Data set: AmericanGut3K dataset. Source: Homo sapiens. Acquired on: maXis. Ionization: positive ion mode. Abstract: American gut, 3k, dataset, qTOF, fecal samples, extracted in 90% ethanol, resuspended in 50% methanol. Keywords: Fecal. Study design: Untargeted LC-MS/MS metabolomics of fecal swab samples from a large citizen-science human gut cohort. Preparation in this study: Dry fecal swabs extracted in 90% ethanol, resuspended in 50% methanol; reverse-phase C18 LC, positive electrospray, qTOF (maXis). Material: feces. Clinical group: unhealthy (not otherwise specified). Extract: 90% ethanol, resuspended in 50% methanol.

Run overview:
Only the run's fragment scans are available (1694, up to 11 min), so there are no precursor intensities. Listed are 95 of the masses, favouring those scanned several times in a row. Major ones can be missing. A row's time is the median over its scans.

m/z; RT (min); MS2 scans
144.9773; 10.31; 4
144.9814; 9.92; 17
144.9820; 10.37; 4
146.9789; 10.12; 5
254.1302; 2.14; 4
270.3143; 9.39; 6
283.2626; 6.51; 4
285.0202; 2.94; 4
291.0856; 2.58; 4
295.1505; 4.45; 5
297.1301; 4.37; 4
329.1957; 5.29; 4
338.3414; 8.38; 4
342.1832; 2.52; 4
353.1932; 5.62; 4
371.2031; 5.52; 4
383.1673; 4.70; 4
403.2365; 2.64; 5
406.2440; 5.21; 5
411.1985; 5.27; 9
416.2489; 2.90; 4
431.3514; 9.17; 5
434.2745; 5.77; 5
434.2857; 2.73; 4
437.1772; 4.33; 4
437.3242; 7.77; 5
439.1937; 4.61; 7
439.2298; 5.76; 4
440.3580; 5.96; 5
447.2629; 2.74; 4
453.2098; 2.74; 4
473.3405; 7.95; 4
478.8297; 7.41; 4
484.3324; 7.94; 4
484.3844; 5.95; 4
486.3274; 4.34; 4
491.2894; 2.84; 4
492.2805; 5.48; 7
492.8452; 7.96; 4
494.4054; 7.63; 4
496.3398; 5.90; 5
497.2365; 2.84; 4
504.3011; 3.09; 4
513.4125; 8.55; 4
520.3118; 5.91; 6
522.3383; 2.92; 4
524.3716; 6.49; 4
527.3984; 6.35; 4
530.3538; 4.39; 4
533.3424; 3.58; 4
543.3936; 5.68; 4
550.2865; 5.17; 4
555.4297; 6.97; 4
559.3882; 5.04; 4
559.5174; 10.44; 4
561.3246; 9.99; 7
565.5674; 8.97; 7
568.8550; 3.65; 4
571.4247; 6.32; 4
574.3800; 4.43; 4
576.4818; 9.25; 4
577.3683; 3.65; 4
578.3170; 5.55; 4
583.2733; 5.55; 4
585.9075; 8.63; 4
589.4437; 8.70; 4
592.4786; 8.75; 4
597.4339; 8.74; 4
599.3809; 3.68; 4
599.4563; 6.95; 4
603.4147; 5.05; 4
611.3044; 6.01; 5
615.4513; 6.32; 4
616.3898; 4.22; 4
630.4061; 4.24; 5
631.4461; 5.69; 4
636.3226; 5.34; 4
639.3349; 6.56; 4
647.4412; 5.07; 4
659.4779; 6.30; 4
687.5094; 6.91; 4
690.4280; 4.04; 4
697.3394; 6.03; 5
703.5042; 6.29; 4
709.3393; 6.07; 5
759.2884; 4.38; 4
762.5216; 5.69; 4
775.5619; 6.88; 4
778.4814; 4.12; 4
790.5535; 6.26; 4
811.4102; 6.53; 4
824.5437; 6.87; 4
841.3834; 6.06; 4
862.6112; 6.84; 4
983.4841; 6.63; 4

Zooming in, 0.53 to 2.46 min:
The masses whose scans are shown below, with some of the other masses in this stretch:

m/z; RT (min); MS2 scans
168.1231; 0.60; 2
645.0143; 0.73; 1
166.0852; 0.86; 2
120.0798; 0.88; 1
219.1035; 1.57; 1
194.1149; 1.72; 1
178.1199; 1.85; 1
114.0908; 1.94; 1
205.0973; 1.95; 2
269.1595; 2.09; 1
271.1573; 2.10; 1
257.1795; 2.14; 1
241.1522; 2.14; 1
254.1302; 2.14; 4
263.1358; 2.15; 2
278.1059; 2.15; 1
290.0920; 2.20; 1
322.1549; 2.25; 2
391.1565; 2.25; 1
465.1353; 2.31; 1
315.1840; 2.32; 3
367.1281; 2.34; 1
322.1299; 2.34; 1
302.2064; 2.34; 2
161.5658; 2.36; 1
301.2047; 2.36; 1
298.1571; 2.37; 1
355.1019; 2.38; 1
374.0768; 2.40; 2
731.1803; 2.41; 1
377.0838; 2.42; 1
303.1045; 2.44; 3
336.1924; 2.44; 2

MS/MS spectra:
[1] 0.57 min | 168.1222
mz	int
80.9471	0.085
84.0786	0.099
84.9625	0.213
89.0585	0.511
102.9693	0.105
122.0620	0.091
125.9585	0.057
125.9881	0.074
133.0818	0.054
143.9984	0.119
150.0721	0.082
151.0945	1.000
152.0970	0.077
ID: Ion formula C6H18NO4+; adduct and structure open. A better scan would help confirm this.

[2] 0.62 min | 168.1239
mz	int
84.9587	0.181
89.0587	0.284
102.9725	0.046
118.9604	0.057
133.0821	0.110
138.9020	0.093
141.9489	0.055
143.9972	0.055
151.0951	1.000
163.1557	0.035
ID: Tentatively Triethylene glycol, OCCOCCOCCO (C6H14O4, [M+NH4]+). A better scan would help confirm this. (p = 0.69).
Peaks: m/z 151.0951 C6H15O4+ loss of NH3; m/z 89.0587 C4H9O2+
Ranked candidates for C6H14O4 [M+NH4]+: Triethylene glycol, OCCOCCOCCO: 0.69; none of these: 0.31

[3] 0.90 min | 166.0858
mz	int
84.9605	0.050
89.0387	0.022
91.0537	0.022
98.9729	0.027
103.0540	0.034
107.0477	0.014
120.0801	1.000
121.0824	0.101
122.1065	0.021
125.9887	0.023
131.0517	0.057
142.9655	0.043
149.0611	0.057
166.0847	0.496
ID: Ion formula C9H12NO2+; adduct and structure open. A better scan would help confirm this. (p = 0.95).
Peaks: m/z 166.0847 C9H12NO2+ (precursor); m/z 120.0801 C8H10N+ loss of CH2O2

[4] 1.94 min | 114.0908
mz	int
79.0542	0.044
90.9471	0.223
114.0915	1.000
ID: Tentative composition C6H12NO+. A better scan would help confirm this.

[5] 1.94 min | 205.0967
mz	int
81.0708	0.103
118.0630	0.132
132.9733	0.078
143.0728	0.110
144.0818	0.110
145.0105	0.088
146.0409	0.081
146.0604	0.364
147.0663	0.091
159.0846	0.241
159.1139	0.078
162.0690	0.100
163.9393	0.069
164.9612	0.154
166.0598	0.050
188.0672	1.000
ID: Ion formula C11H13N2O2+; adduct and structure open. A better scan would help confirm this.

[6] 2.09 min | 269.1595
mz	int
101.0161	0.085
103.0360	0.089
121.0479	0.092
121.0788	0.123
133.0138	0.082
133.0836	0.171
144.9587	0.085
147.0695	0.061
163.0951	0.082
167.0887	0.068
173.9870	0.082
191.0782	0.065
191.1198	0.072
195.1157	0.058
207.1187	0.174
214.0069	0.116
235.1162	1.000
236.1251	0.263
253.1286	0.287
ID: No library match. Formula candidates: C11H25O7+ 0.09.

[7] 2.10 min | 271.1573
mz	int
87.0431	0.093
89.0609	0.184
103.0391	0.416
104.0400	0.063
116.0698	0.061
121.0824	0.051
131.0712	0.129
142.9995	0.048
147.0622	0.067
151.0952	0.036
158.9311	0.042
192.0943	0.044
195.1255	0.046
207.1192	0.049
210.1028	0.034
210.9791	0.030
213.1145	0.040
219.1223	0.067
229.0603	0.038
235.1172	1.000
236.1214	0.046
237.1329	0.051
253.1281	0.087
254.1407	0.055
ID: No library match. Formula: undetermined.

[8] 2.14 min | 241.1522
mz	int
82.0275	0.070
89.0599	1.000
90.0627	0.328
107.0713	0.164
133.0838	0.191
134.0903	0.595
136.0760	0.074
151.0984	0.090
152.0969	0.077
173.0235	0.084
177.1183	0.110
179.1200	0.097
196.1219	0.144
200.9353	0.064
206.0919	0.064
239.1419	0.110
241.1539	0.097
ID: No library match. Formula: undetermined. By mass alone: 89.0599 C4H9O2+, 82.0275 C4H4NO+. Commonly read as 89.0599 (polyethylene glycol unit), though other structures fit.

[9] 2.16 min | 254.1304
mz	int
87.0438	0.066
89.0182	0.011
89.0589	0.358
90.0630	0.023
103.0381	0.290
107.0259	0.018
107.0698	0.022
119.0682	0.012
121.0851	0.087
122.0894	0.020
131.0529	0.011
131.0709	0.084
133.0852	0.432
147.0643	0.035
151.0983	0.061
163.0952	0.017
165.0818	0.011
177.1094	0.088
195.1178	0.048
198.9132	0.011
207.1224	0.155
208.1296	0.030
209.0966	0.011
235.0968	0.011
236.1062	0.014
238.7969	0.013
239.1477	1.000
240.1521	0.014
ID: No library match. Formula: undetermined.

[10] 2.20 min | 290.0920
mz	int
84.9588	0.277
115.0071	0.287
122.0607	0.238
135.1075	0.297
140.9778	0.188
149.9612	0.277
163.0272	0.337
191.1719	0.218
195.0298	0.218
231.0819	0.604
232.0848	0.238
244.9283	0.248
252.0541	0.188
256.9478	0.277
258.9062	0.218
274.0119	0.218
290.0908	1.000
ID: Tentative composition C12H14FN3NaO3+. This ion alone may not settle the call.

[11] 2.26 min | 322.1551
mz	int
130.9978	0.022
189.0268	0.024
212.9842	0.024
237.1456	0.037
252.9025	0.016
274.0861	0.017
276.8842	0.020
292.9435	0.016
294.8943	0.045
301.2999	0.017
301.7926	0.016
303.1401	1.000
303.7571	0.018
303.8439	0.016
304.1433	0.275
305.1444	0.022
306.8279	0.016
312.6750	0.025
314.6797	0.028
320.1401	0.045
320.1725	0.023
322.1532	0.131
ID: Tentative composition C19H20N3O2+. A better scan would help confirm this.

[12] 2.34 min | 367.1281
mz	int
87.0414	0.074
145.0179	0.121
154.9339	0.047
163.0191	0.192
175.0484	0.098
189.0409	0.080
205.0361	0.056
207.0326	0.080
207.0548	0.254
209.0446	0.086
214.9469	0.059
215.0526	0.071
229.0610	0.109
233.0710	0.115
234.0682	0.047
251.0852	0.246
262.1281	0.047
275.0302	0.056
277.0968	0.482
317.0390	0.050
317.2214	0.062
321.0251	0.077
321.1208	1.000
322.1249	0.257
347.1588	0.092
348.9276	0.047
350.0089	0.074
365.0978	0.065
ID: Tentative composition C20H19N2O5+. A better scan would help confirm this. (p = 0.79).
Peaks: m/z 321.1208 C19H17N2O3+ loss of CH2O2; m/z 277.0968 C17H13N2O2+ loss of C3H6O3; m/z 233.0710 C15H9N2O+; m/z 229.0610 C12H9N2O3+; m/z 209.0446 C10H9O5+; m/z 207.0548 C13H7N2O+; m/z 175.0484 C9H7N2O2+

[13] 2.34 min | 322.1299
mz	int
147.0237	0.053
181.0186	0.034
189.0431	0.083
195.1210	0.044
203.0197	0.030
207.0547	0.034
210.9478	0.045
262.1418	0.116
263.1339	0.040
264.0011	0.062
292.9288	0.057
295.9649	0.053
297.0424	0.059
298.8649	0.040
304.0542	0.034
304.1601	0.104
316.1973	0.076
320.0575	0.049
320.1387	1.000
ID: Tentative composition C17H16N5O2+. A better scan would help confirm this.

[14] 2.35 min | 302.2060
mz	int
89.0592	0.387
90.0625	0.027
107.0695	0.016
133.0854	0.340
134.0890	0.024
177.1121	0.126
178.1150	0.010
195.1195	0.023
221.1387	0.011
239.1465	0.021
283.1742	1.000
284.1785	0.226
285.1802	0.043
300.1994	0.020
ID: Reads as magnesium adduct ion (MgC16H31O2Na+). (p = 0.53)

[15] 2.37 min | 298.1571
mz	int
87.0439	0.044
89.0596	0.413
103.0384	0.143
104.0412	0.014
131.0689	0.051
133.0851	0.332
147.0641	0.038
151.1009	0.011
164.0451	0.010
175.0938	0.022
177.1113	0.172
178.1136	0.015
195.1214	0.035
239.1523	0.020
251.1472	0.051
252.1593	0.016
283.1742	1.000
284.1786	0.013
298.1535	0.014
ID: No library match. Formula: undetermined. By mass alone: 89.0596 C4H9O2+. Commonly read as 89.0596 (polyethylene glycol unit), though other structures fit.

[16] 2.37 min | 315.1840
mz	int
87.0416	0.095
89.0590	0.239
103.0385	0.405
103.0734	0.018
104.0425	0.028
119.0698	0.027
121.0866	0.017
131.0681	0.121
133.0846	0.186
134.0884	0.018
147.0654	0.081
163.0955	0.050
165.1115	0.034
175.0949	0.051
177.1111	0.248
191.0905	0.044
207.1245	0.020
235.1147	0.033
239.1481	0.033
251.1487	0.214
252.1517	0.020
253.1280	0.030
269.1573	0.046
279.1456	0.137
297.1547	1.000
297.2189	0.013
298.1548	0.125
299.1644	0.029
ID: Reads as magnesium adduct ion (MgC15H31O3S+). (p = 0.50)

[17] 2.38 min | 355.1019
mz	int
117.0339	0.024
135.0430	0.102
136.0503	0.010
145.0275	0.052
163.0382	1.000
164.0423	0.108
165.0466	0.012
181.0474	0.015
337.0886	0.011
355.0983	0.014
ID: C16H18O9, seen as [M+H]+. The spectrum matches Chlorogenic Acid, O=C(C=Cc1ccc(O)c(O)c1)OC1CC(O)(C(=O)O)CC(O)C1O (MSI level 2). Alternative with the same formula: Cryptochlorogenic acid (O=C(C=Cc1ccc(O)c(O)c1)OC1C(O)CC(O)(C(=O)O)CC1O). (Organic oxygen compounds / Organooxygen compounds).
Peaks: m/z 355.0983 C16H19O9+ (precursor); m/z 163.0382 C9H7O3+; m/z 145.0275 C9H5O2+; m/z 135.0430 C8H7O2+; m/z 117.0339 C8H5O+

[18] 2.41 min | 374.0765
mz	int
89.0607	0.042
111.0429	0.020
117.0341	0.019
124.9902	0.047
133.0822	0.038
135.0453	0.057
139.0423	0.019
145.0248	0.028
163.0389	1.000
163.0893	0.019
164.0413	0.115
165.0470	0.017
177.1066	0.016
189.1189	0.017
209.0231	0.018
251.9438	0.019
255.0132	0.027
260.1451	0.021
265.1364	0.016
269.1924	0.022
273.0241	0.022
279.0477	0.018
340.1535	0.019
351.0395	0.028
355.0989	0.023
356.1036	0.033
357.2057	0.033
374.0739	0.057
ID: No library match. Formula candidates: C15H15F3N3O3S+ 0.88. If right, neutral C15H14F3N3O3S, [M+H]+.

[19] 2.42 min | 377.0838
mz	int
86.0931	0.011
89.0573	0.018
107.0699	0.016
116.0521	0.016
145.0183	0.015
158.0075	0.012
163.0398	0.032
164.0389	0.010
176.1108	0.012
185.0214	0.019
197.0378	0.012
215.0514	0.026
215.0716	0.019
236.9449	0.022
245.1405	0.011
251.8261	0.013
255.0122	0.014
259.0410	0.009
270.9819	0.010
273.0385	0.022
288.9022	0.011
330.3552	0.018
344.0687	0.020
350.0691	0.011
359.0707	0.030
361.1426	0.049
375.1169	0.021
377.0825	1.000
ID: Comes out with scan 17, and together they fit one molecule, C16H18O9, as [M+H]+ there and [M+Na]+ here. So this ion is probably C16H18NaO9+.

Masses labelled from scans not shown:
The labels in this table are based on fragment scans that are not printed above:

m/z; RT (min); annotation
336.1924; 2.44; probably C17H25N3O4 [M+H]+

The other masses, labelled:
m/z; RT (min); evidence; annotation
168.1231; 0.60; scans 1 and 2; tentatively Triethylene glycol, C6H14O4 [M+NH4]+, usually a lab contaminant
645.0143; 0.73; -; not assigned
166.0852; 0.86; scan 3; probably C9H12NO2+
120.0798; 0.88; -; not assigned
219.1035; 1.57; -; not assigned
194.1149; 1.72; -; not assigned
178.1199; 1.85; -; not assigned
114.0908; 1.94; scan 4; tentatively C6H12NO+
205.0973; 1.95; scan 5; probably C11H13N2O2+
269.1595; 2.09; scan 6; not assigned
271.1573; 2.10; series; likely a PEG-type polymer or detergent, in a series with steps of C2H4O
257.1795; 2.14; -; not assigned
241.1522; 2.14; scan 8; not assigned
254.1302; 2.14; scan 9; not assigned
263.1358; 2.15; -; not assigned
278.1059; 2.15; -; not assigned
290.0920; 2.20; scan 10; tentatively C12H14FN3NaO3+
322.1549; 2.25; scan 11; tentatively C19H20N3O2+
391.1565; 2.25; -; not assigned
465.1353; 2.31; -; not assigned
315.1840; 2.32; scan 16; probably a magnesium adduct ion, in a PEG-type series, so probably a contaminant
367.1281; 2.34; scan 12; tentatively C20H19N2O5+
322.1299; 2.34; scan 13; tentatively C17H16N5O2+
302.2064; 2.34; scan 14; probably a magnesium adduct ion
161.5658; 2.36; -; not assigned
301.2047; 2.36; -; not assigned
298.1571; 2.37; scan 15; not assigned
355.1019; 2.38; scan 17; putatively Chlorogenic Acid or an isomer, C16H18O9 [M+H]+
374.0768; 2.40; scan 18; not assigned
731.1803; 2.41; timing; probably [2M+Na]+ of the molecule that gives 355.1019 (putatively Chlorogenic Acid or an isomer)
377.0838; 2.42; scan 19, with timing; probably [M+Na]+ of the molecule that gives 355.1019 (putatively Chlorogenic Acid or an isomer)
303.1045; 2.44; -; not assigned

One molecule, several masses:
- At 2.38 min, 3 masses probably come from one molecule, putatively Chlorogenic Acid or an isomer (C16H18O9): 355.1019 [M+H]+, 377.0838 [M+Na]+ and 731.1803 [2M+Na]+.